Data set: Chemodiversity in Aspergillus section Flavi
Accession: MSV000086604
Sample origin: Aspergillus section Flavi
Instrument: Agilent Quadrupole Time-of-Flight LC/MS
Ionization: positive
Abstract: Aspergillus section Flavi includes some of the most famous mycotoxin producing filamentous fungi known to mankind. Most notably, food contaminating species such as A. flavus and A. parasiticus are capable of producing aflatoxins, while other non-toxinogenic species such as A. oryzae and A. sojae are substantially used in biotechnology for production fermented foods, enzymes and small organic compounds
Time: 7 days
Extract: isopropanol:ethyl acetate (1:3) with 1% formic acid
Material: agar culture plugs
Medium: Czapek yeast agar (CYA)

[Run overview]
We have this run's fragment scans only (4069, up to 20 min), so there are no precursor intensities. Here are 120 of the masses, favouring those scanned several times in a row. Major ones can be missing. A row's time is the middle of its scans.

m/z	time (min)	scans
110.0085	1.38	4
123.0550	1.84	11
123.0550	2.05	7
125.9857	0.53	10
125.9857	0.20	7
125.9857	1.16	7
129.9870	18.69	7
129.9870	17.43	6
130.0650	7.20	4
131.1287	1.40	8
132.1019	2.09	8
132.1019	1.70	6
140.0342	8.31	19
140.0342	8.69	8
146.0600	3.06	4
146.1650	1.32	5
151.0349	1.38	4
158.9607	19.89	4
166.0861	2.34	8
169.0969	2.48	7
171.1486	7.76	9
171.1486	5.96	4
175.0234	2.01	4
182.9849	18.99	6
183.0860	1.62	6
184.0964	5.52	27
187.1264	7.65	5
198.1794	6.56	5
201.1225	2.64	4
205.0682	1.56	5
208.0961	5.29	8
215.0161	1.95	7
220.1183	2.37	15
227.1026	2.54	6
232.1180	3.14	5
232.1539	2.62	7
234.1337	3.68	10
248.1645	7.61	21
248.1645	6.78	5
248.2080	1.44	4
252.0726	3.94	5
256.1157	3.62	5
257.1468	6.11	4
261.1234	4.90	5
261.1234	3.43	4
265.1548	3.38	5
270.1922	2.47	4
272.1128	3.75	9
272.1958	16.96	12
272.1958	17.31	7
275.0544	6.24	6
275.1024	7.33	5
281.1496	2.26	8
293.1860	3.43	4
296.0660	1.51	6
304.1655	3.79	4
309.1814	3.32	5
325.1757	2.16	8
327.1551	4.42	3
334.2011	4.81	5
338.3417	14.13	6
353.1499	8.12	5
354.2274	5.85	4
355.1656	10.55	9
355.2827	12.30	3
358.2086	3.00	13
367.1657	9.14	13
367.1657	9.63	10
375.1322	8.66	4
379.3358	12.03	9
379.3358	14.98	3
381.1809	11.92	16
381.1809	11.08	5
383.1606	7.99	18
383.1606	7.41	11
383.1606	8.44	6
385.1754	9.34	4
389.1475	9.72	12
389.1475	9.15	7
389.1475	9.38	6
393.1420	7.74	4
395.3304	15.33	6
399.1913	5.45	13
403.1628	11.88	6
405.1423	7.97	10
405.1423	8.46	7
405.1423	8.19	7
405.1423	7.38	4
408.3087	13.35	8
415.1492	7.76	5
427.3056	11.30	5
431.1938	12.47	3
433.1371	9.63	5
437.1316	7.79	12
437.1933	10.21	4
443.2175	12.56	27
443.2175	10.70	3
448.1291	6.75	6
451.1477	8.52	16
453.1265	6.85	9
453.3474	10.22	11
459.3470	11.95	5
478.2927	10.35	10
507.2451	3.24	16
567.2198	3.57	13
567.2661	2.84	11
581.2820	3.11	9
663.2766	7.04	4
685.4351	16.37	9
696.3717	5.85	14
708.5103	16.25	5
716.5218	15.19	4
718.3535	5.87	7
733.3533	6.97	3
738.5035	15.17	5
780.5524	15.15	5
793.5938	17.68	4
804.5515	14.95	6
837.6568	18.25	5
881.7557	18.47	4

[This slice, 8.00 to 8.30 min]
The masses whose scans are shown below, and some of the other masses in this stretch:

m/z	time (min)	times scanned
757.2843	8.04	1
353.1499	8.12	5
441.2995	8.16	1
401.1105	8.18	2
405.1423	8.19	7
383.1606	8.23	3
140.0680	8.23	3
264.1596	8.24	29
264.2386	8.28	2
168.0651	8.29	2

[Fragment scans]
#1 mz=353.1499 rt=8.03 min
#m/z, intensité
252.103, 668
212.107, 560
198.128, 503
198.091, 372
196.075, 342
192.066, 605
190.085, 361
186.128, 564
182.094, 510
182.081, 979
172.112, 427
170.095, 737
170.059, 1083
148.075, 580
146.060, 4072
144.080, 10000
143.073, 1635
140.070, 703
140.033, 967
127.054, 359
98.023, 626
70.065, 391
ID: C20H21N2O4+; most likely C20H20N2O4 as [M+H]+. No structure assigned. (p = 0.95).
Fragment ions:
  212.107 C14H14NO+
  198.128 C14H16N+
  192.066 C10H10NO3+
  186.128 C13H16N+
  182.081 C9H12NO3+
  172.112 C12H14N+
  170.095 C12H12N+
  170.059 C11H8NO+
  148.075 C9H10NO+
  146.060 C9H8NO+
  144.080 C10H10N+
  143.073 C10H9N+•
  140.070 C7H10NO2+
  140.033 C6H6NO3+
  98.023 C4H4NO2+

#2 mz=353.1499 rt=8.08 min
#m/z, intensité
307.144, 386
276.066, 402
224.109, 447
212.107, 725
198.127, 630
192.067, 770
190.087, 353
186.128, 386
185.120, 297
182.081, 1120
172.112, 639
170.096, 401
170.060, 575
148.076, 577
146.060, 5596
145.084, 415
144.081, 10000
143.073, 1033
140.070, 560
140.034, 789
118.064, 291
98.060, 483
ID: C20H21N2O4+; most likely C20H20N2O4 as [M+H]+. No structure assigned. (p = 0.95).
Fragment ions:
  276.066 C17H10NO3+
  198.127 C14H16N+
  182.081 C9H12NO3+
  172.112 C12H14N+
  170.096 C12H12N+
  170.060 C11H8NO+
  148.076 C9H10NO+
  146.060 C9H8NO+
  144.081 C10H10N+
  143.073 C10H9N+•
  140.070 C7H10NO2+
  140.034 C6H6NO3+
  98.060 C5H8NO+

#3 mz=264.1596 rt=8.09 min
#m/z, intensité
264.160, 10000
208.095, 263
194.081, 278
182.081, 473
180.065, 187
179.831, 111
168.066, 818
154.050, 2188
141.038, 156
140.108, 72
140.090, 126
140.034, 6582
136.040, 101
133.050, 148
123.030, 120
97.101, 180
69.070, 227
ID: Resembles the [M+H]+ spectrum of 2-hydroxy-6,6a,8,10-tetramethyl-6,7,8,9,10,10a-hexahydroisochromeno[4,3-c]pyridin-1-one (CC1CC(C)C2c3c(ccn(O)c3=O)OC(C)C2(C)C1, m/z 278.1751); the precursor differs by -CH2. That gives C15H21NO3 ([M+H]+). Probably one CH2 fewer (demethylated form or lower homolog); the site is not known. Treat the relationship as a lead only.
Fragment ions:
  264.160 precursor
  194.081 C10H12NO3+ (loss of C5H10)
  182.081 C9H12NO3+ (loss of C6H10)
  180.065 C9H10NO3+ (loss of C6H12)
  168.066 C8H10NO3+ (loss of C7H12)
  154.050 C7H8NO3+
  140.034 C6H6NO3+

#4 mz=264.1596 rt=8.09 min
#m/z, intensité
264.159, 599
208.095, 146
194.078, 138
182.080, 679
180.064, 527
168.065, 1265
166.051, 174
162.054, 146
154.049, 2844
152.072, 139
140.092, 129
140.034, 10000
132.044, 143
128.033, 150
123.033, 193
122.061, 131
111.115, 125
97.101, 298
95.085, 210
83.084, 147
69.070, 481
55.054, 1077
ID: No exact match. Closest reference: 2-hydroxy-6,6a,8,10-tetramethyl-6,7,8,9,10,10a-hexahydroisochromeno[4,3-c]pyridin-1-one, CC1CC(C)C2c3c(ccn(O)c3=O)OC(C)C2(C)C1 ([M+H]+ 278.1751), shifted by -14.0157 (-CH2). Likely C15H21NO3, observed as [M+H]+. Likely change: one CH2 fewer (demethylated form or lower homolog). The formula is firmer than the structure.
Fragment ions:
  264.159 precursor
  182.080 C9H12NO3+ (loss of C6H10)
  168.065 C8H10NO3+ (loss of C7H12)
  162.054 C9H8NO2+
  154.049 C7H8NO3+
  140.034 C6H6NO3+

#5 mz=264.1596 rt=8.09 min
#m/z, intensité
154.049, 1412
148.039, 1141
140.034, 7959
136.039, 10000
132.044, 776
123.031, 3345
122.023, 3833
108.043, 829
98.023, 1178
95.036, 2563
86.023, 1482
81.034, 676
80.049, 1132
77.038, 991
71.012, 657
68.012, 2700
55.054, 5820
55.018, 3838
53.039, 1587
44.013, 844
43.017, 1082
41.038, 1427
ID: C15H22NO3+; most likely C15H21NO3 as [M+H]+. No structure assigned. (p = 0.95).
Fragment ions:
  154.049 C7H8NO3+
  148.039 C8H6NO2+
  140.034 C6H6NO3+
  136.039 C7H6NO2+
  132.044 C8H6NO+
  123.031 C6H5NO2+•
  122.023 C6H4NO2+
  108.043 C6H6NO+
  98.023 C4H4NO2+
  95.036 C5H5NO+•
  86.023 C3H4NO2+
  81.034 C5H5O+
  80.049 C5H6N+
  77.038 C6H5+
  71.012 C3H3O2+
  68.012 C3H2NO+
  55.054 C4H7+
  55.018 C3H3O+
  53.039 C4H5+
  44.013 CH2NO+
  43.017 C2H3O+
  41.038 C3H5+
Candidates for C15H21NO3 [M+H]+, with the chance of each:
  Pyridoxatin, C=CC1CC(C)CC(C)C1c1c(O)ccn(O)c1=O: 48%
  C=C(C)C1CCC(C)CC1c1c(O)ccn(O)c1=O: 6%
  CC1CCC2C(C1)c1c(ccn(O)c1=O)OC2(C)C: 6%
  none of these: 40%

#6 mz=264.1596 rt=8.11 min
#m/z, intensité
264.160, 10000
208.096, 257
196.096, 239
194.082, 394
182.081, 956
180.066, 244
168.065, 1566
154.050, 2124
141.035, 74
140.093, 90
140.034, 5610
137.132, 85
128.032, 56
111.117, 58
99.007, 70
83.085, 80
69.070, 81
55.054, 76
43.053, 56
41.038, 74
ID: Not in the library, but it fragments like 2-hydroxy-6,6a,8,10-tetramethyl-6,7,8,9,10,10a-hexahydroisochromeno[4,3-c]pyridin-1-one (CC1CC(C)C2c3c(ccn(O)c3=O)OC(C)C2(C)C1) offset by -14.0157 = -CH2. Formula C15H21NO3, [M+H]+. Likely change: one CH2 fewer (demethylated form or lower homolog). Treat the relationship as a lead only.
Fragment ions:
  264.160 precursor
  208.096 C11H14NO3+ (loss of C4H8)
  196.096 C10H14NO3+ (loss of C5H8)
  182.081 C9H12NO3+ (loss of C6H10)
  180.066 C9H10NO3+ (loss of C6H12)
  168.065 C8H10NO3+ (loss of C7H12)
  154.050 C7H8NO3+
  140.034 C6H6NO3+

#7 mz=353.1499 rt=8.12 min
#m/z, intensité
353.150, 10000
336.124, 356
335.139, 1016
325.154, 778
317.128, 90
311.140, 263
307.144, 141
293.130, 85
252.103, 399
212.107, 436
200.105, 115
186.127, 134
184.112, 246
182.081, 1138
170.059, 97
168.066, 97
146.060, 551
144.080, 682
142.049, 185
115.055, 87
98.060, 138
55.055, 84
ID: C20H21N2O4+; most likely C20H20N2O4 as [M+H]+. No structure assigned. (p = 0.95).
Fragment ions:
  353.150 precursor
  335.139 C20H19N2O3+ (loss of H2O)
  325.154 C19H21N2O3+ (loss of CO)
  317.128 C20H17N2O2+ (loss of 2 H2O)
  307.144 C19H19N2O2+ (loss of CH2O2)
  212.107 C14H14NO+
  186.127 C13H16N+
  184.112 C13H14N+
  182.081 C9H12NO3+
  170.059 C11H8NO+
  146.060 C9H8NO+
  144.080 C10H10N+
  142.049 C6H8NO3+
  98.060 C5H8NO+
  55.055 C4H7+

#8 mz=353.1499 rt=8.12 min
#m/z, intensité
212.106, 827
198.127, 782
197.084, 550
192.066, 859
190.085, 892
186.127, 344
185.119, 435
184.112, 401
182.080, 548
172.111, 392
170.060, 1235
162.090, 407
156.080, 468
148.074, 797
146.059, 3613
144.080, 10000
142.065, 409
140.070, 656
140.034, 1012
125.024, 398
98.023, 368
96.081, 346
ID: C20H21N2O4+; most likely C20H20N2O4 as [M+H]+. No structure assigned. (p = 0.93).
Fragment ions:
  212.106 C14H14NO+
  198.127 C14H16N+
  190.085 C11H12NO2+
  184.112 C13H14N+
  182.080 C9H12NO3+
  170.060 C11H8NO+
  162.090 C10H12NO+
  156.080 C11H10N+
  148.074 C9H10NO+
  146.059 C9H8NO+
  144.080 C10H10N+
  142.065 C10H8N+
  140.070 C7H10NO2+
  140.034 C6H6NO3+

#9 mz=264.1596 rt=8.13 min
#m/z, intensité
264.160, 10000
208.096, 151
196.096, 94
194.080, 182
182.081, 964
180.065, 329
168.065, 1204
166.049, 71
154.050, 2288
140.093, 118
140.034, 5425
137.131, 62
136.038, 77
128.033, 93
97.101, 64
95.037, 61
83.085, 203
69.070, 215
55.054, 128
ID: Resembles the [M+H]+ spectrum of 2-hydroxy-6,6a,8,10-tetramethyl-6,7,8,9,10,10a-hexahydroisochromeno[4,3-c]pyridin-1-one (CC1CC(C)C2c3c(ccn(O)c3=O)OC(C)C2(C)C1, m/z 278.1751); the precursor differs by -CH2. Ion C15H22NO3+, neutral C15H21NO3. Suggests one CH2 fewer (demethylated form or lower homolog). Treat the relationship as a lead only.
Fragment ions:
  264.160 precursor
  208.096 C11H14NO3+ (loss of C4H8)
  196.096 C10H14NO3+ (loss of C5H8)
  194.080 C10H12NO3+ (loss of C5H10)
  182.081 C9H12NO3+ (loss of C6H10)
  180.065 C9H10NO3+ (loss of C6H12)
  168.065 C8H10NO3+ (loss of C7H12)
  166.049 C8H8NO3+ (loss of C7H14)
  154.050 C7H8NO3+
  140.034 C6H6NO3+
  136.038 C7H6NO2+

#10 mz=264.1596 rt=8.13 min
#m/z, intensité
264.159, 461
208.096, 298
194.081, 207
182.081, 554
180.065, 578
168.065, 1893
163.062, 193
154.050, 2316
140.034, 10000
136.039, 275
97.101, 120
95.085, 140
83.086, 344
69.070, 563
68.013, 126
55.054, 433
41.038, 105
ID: The ion is C15H22NO3+. (p = 0.98).
Fragment ions:
  264.159 precursor
  182.081 C9H12NO3+ (loss of C6H10)
  180.065 C9H10NO3+ (loss of C6H12)
  168.065 C8H10NO3+ (loss of C7H12)
  154.050 C7H8NO3+
  140.034 C6H6NO3+
  69.070 C5H9+
  55.054 C4H7+

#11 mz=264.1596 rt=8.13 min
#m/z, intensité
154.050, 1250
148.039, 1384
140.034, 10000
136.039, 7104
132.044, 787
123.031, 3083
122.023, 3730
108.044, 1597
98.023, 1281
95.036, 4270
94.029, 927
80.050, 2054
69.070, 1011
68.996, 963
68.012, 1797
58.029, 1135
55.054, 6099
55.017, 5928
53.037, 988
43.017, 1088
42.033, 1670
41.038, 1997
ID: The ion is C15H22NO3+. (p = 0.97).
Fragment ions:
  154.050 C7H8NO3+
  148.039 C8H6NO2+
  140.034 C6H6NO3+
  136.039 C7H6NO2+
  132.044 C8H6NO+
  123.031 C6H5NO2+•
  122.023 C6H4NO2+
  108.044 C6H6NO+
  98.023 C4H4NO2+
  95.036 C5H5NO+•
  94.029 C5H4NO+
  80.050 C5H6N+
  69.070 C5H9+
  68.996 C3HO2+
  68.012 C3H2NO+
  58.029 C2H4NO+
  55.054 C4H7+
  55.017 C3H3O+
  53.037 C4H5+
  43.017 C2H3O+
  42.033 C2H4N+
  41.038 C3H5+

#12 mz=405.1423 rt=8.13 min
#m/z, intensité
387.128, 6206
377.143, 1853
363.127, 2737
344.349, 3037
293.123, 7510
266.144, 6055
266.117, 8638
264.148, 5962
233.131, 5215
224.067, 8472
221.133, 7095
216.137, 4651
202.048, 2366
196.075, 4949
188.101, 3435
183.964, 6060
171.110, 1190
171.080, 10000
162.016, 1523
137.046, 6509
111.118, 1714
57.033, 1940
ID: C21H22N2NaO5+; most likely C21H22N2O5 as [M+Na]+. No structure assigned. This ion alone may not settle the call. (p = 0.91).
Fragment ions:
  266.117 C17H16NO2+
  233.131 C18H17+
  224.067 C12H11NNaO2+
  216.137 C14H18NO+
  202.048 C9H9NNaO3+
  196.075 C13H10NO+
  171.080 C12H11O+
  162.016 C6H5NNaO3+
  137.046 C7H7NO2+•
  57.033 C3H5O+

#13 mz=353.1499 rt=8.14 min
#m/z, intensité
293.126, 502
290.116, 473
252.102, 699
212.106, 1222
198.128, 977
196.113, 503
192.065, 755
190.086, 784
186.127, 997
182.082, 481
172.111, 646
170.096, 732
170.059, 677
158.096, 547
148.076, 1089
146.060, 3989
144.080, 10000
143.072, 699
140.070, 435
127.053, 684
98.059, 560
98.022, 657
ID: C20H21N2O4+; most likely C20H20N2O4 as [M+H]+. No structure assigned. (p = 0.93).
Fragment ions:
  290.116 C19H16NO2+ (loss of CH5NO2)
  252.102 C16H14NO2+
  212.106 C14H14NO+
  198.128 C14H16N+
  192.065 C10H10NO3+
  190.086 C11H12NO2+
  186.127 C13H16N+
  172.111 C12H14N+
  170.096 C12H12N+
  170.059 C11H8NO+
  158.096 C11H12N+
  148.076 C9H10NO+
  146.060 C9H8NO+
  144.080 C10H10N+
  140.070 C7H10NO2+
  127.053 C10H7+
  98.059 C5H8NO+
  98.022 C4H4NO2+

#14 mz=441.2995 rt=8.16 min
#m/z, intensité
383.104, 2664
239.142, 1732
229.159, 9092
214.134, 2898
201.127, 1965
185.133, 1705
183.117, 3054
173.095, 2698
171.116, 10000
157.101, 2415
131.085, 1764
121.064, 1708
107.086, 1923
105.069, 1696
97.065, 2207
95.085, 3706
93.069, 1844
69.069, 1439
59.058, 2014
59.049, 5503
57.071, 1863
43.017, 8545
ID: Tentative composition C28H41O4+. (p = 0.76).
Fragment ions:
  239.142 C17H19O+
  229.159 C16H21O+
  214.134 C15H18O+•
  201.127 C14H17O+
  183.117 C14H15+
  173.095 C12H13O+
  171.116 C13H15+
  157.101 C12H13+
  131.085 C10H11+
  121.064 C8H9O+
  107.086 C8H11+
  105.069 C8H9+
  97.065 C6H9O+
  95.085 C7H11+
  93.069 C7H9+
  59.049 C3H7O+
  43.017 C2H3O+

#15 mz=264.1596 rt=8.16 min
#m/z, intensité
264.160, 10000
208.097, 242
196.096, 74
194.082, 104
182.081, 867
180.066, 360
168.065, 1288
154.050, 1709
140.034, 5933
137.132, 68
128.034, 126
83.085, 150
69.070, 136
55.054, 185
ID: The ion is C15H22NO3+. (p = 0.98).
Fragment ions:
  264.160 precursor
  208.097 C11H14NO3+ (loss of C4H8)
  182.081 C9H12NO3+ (loss of C6H10)
  180.066 C9H10NO3+ (loss of C6H12)
  168.065 C8H10NO3+ (loss of C7H12)
  154.050 C7H8NO3+
  140.034 C6H6NO3+

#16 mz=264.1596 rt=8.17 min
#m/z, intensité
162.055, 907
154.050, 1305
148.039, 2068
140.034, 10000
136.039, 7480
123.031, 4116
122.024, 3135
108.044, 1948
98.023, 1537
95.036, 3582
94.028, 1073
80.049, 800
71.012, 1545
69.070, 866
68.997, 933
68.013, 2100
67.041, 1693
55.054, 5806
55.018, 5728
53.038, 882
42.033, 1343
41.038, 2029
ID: The ion is C15H22NO3+. (p = 0.97).
Fragment ions:
  162.055 C9H8NO2+
  154.050 C7H8NO3+
  148.039 C8H6NO2+
  140.034 C6H6NO3+
  136.039 C7H6NO2+
  123.031 C6H5NO2+•
  122.024 C6H4NO2+
  108.044 C6H6NO+
  98.023 C4H4NO2+
  95.036 C5H5NO+•
  94.028 C5H4NO+
  80.049 C5H6N+
  71.012 C3H3O2+
  69.070 C5H9+
  68.997 C3HO2+
  68.013 C3H2NO+
  55.054 C4H7+
  55.018 C3H3O+
  53.038 C4H5+
  42.033 C2H4N+
  41.038 C3H5+

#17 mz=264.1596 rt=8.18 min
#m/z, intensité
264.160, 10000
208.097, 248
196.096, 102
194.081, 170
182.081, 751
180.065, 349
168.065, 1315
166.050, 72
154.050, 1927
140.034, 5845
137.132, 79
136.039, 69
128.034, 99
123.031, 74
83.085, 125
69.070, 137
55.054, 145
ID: The ion is C15H22NO3+. (p = 0.98).
Fragment ions:
  264.160 precursor
  208.097 C11H14NO3+ (loss of C4H8)
  182.081 C9H12NO3+ (loss of C6H10)
  180.065 C9H10NO3+ (loss of C6H12)
  168.065 C8H10NO3+ (loss of C7H12)
  154.050 C7H8NO3+
  140.034 C6H6NO3+

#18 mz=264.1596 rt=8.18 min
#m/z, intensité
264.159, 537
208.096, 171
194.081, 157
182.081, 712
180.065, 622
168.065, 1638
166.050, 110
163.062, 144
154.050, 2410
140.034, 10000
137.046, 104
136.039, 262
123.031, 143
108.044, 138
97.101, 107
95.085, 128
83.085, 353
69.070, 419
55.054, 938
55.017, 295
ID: The ion is C15H22NO3+. (p = 0.98).
Fragment ions:
  264.159 precursor
  182.081 C9H12NO3+ (loss of C6H10)
  180.065 C9H10NO3+ (loss of C6H12)
  168.065 C8H10NO3+ (loss of C7H12)
  154.050 C7H8NO3+
  140.034 C6H6NO3+
  69.070 C5H9+
  55.054 C4H7+

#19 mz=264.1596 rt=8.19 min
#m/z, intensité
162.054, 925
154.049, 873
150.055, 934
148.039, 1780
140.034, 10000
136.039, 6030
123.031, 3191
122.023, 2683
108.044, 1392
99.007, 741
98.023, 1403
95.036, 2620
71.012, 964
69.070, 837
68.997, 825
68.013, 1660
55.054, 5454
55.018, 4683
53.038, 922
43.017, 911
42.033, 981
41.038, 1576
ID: The ion is C15H22NO3+. (p = 0.97).
Fragment ions:
  162.054 C9H8NO2+
  154.049 C7H8NO3+
  150.055 C8H8NO2+
  148.039 C8H6NO2+
  140.034 C6H6NO3+
  136.039 C7H6NO2+
  123.031 C6H5NO2+•
  122.023 C6H4NO2+
  108.044 C6H6NO+
  99.007 C4H3O3+
  98.023 C4H4NO2+
  95.036 C5H5NO+•
  71.012 C3H3O2+
  69.070 C5H9+
  68.997 C3HO2+
  68.013 C3H2NO+
  55.054 C4H7+
  55.018 C3H3O+
  53.038 C4H5+
  43.017 C2H3O+
  42.033 C2H4N+
  41.038 C3H5+

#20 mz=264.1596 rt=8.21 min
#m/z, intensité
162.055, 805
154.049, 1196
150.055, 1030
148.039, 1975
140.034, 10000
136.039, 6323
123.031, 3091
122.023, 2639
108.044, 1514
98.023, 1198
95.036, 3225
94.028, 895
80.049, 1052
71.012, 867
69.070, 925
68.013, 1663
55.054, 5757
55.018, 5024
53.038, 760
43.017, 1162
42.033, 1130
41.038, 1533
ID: The ion is C15H22NO3+. (p = 0.97).
Fragment ions:
  162.055 C9H8NO2+
  154.049 C7H8NO3+
  150.055 C8H8NO2+
  148.039 C8H6NO2+
  140.034 C6H6NO3+
  136.039 C7H6NO2+
  123.031 C6H5NO2+•
  122.023 C6H4NO2+
  108.044 C6H6NO+
  98.023 C4H4NO2+
  95.036 C5H5NO+•
  94.028 C5H4NO+
  80.049 C5H6N+
  71.012 C3H3O2+
  69.070 C5H9+
  68.013 C3H2NO+
  55.054 C4H7+
  55.018 C3H3O+
  53.038 C4H5+
  43.017 C2H3O+
  42.033 C2H4N+
  41.038 C3H5+

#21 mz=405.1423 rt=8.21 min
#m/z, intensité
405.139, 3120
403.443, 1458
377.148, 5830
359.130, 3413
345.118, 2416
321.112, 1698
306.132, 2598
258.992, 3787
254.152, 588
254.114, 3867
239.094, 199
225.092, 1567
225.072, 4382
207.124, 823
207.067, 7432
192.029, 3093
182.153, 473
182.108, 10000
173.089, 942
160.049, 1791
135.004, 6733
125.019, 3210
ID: C21H22N2NaO5+; most likely C21H22N2O5 as [M+Na]+. No structure assigned. This ion alone may not settle the call. (p = 0.91).
Fragment ions:
  405.139 precursor
  321.112 C20H17O4+ (loss of CH5N2NaO)
  306.132 C16H20NO5+ (loss of C5H2NNa)
  254.114 C14H17NNaO2+
  225.072 C9H14NaO5+
  207.067 C14H9NO+•
  192.029 C9H6NO4+
  182.108 C14H14+•
  173.089 C5H14N2NaO3+
  160.049 C8H9NaO2+•
  135.004 C2H3N2O5+

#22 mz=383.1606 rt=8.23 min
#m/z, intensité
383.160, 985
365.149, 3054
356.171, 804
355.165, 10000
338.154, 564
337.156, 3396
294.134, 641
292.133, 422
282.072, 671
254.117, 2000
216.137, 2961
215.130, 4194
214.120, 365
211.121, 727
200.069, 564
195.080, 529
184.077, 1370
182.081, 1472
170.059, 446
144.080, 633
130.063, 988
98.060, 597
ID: Appears at about the same time as scan 12, and together they fit one molecule, C21H22N2O5, as [M+Na]+ there and [M+H]+ here. So this ion is probably C21H23N2O5+.
Fragment ions:
  383.160 precursor
  365.149 C21H21N2O4+ (loss of H2O)
  355.165 C20H23N2O4+ (loss of CO)
  294.134 C15H20NO5+ (loss of C6H3N)
  292.133 C19H18NO2+ (loss of C2H5NO3)
  254.117 C16H16NO2+
  216.137 C14H18NO+
  215.130 C14H17NO+•
  211.121 C14H15N2+
  195.080 C14H11O+
  182.081 C9H12NO3+
  170.059 C11H8NO+
  144.080 C10H10N+
  98.060 C5H8NO+

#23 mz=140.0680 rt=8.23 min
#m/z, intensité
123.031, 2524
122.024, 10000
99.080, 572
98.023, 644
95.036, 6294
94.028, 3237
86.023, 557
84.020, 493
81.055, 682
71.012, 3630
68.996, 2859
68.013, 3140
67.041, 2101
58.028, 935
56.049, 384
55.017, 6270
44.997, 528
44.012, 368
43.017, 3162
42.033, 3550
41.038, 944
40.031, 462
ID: Tentative composition C5H11NNaO2+. This scan alone may not settle the call.

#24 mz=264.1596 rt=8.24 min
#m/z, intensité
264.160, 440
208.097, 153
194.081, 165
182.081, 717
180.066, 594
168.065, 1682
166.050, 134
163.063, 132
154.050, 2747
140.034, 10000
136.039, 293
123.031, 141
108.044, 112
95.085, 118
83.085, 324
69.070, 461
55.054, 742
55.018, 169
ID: Level 3: related to the [M+H]+ ion of 2-hydroxy-6,6a,8,10-tetramethyl-6,7,8,9,10,10a-hexahydroisochromeno[4,3-c]pyridin-1-one, CC1CC(C)C2c3c(ccn(O)c3=O)OC(C)C2(C)C1, with -CH2 (-14.0157 Da). So [M+H]+ of C15H21NO3. Suggests one CH2 fewer (demethylated form or lower homolog). Treat the relationship as a lead only.
Fragment ions:
  264.160 precursor
  208.097 C11H14NO3+ (loss of C4H8)
  194.081 C10H12NO3+ (loss of C5H10)
  182.081 C9H12NO3+ (loss of C6H10)
  180.066 C9H10NO3+ (loss of C6H12)
  168.065 C8H10NO3+ (loss of C7H12)
  166.050 C8H8NO3+ (loss of C7H14)
  154.050 C7H8NO3+
  140.034 C6H6NO3+
  136.039 C7H6NO2+
  108.044 C6H6NO+

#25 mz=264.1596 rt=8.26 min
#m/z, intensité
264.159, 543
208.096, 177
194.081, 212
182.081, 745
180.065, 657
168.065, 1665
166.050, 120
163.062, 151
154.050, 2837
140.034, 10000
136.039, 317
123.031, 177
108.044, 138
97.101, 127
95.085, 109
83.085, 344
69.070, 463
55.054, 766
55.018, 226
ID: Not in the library, but it fragments like 2-hydroxy-6,6a,8,10-tetramethyl-6,7,8,9,10,10a-hexahydroisochromeno[4,3-c]pyridin-1-one (CC1CC(C)C2c3c(ccn(O)c3=O)OC(C)C2(C)C1) offset by -14.0157 = -CH2. Ion C15H22NO3+, neutral C15H21NO3. Most simply one CH2 fewer (demethylated form or lower homolog), position undetermined. The formula is firmer than the structure.
Fragment ions:
  264.159 precursor
  208.096 C11H14NO3+ (loss of C4H8)
  194.081 C10H12NO3+ (loss of C5H10)
  182.081 C9H12NO3+ (loss of C6H10)
  180.065 C9H10NO3+ (loss of C6H12)
  168.065 C8H10NO3+ (loss of C7H12)
  166.050 C8H8NO3+ (loss of C7H14)
  154.050 C7H8NO3+
  140.034 C6H6NO3+
  136.039 C7H6NO2+
  108.044 C6H6NO+

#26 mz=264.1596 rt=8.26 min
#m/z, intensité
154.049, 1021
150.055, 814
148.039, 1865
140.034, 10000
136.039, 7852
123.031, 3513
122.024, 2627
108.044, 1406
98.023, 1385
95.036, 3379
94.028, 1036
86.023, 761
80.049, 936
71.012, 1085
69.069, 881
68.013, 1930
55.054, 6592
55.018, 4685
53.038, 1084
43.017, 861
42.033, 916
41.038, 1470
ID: The ion is C15H22NO3+. (p = 0.97).
Fragment ions:
  154.049 C7H8NO3+
  150.055 C8H8NO2+
  148.039 C8H6NO2+
  140.034 C6H6NO3+
  136.039 C7H6NO2+
  123.031 C6H5NO2+•
  122.024 C6H4NO2+
  108.044 C6H6NO+
  98.023 C4H4NO2+
  95.036 C5H5NO+•
  94.028 C5H4NO+
  86.023 C3H4NO2+
  80.049 C5H6N+
  71.012 C3H3O2+
  69.069 C5H9+
  68.013 C3H2NO+
  55.054 C4H7+
  55.018 C3H3O+
  53.038 C4H5+
  43.017 C2H3O+
  42.033 C2H4N+
  41.038 C3H5+

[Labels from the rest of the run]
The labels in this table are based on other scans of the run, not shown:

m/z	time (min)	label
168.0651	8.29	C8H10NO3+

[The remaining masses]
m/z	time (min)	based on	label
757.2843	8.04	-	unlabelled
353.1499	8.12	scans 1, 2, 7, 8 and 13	probably C20H20N2O4 [M+H]+
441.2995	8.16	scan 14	tentatively C28H41O4+
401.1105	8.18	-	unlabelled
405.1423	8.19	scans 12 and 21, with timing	probably [M+Na]+ of the molecule that gives 383.1606 (C21H22N2O5)
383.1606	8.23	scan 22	probably C21H22N2O5 [M+H]+
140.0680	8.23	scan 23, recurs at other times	tentatively C5H11NNaO2+ (perhaps background, or a peak's tail)
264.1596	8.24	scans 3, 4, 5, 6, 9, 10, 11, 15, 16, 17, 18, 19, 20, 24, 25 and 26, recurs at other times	probably C15H21NO3 [M+H]+ (perhaps background, or a peak's tail)
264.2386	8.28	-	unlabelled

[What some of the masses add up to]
- At 8.23 min, 2 masses probably come from one molecule, C21H22N2O5: 383.1606 [M+H]+ and 405.1423 [M+Na]+.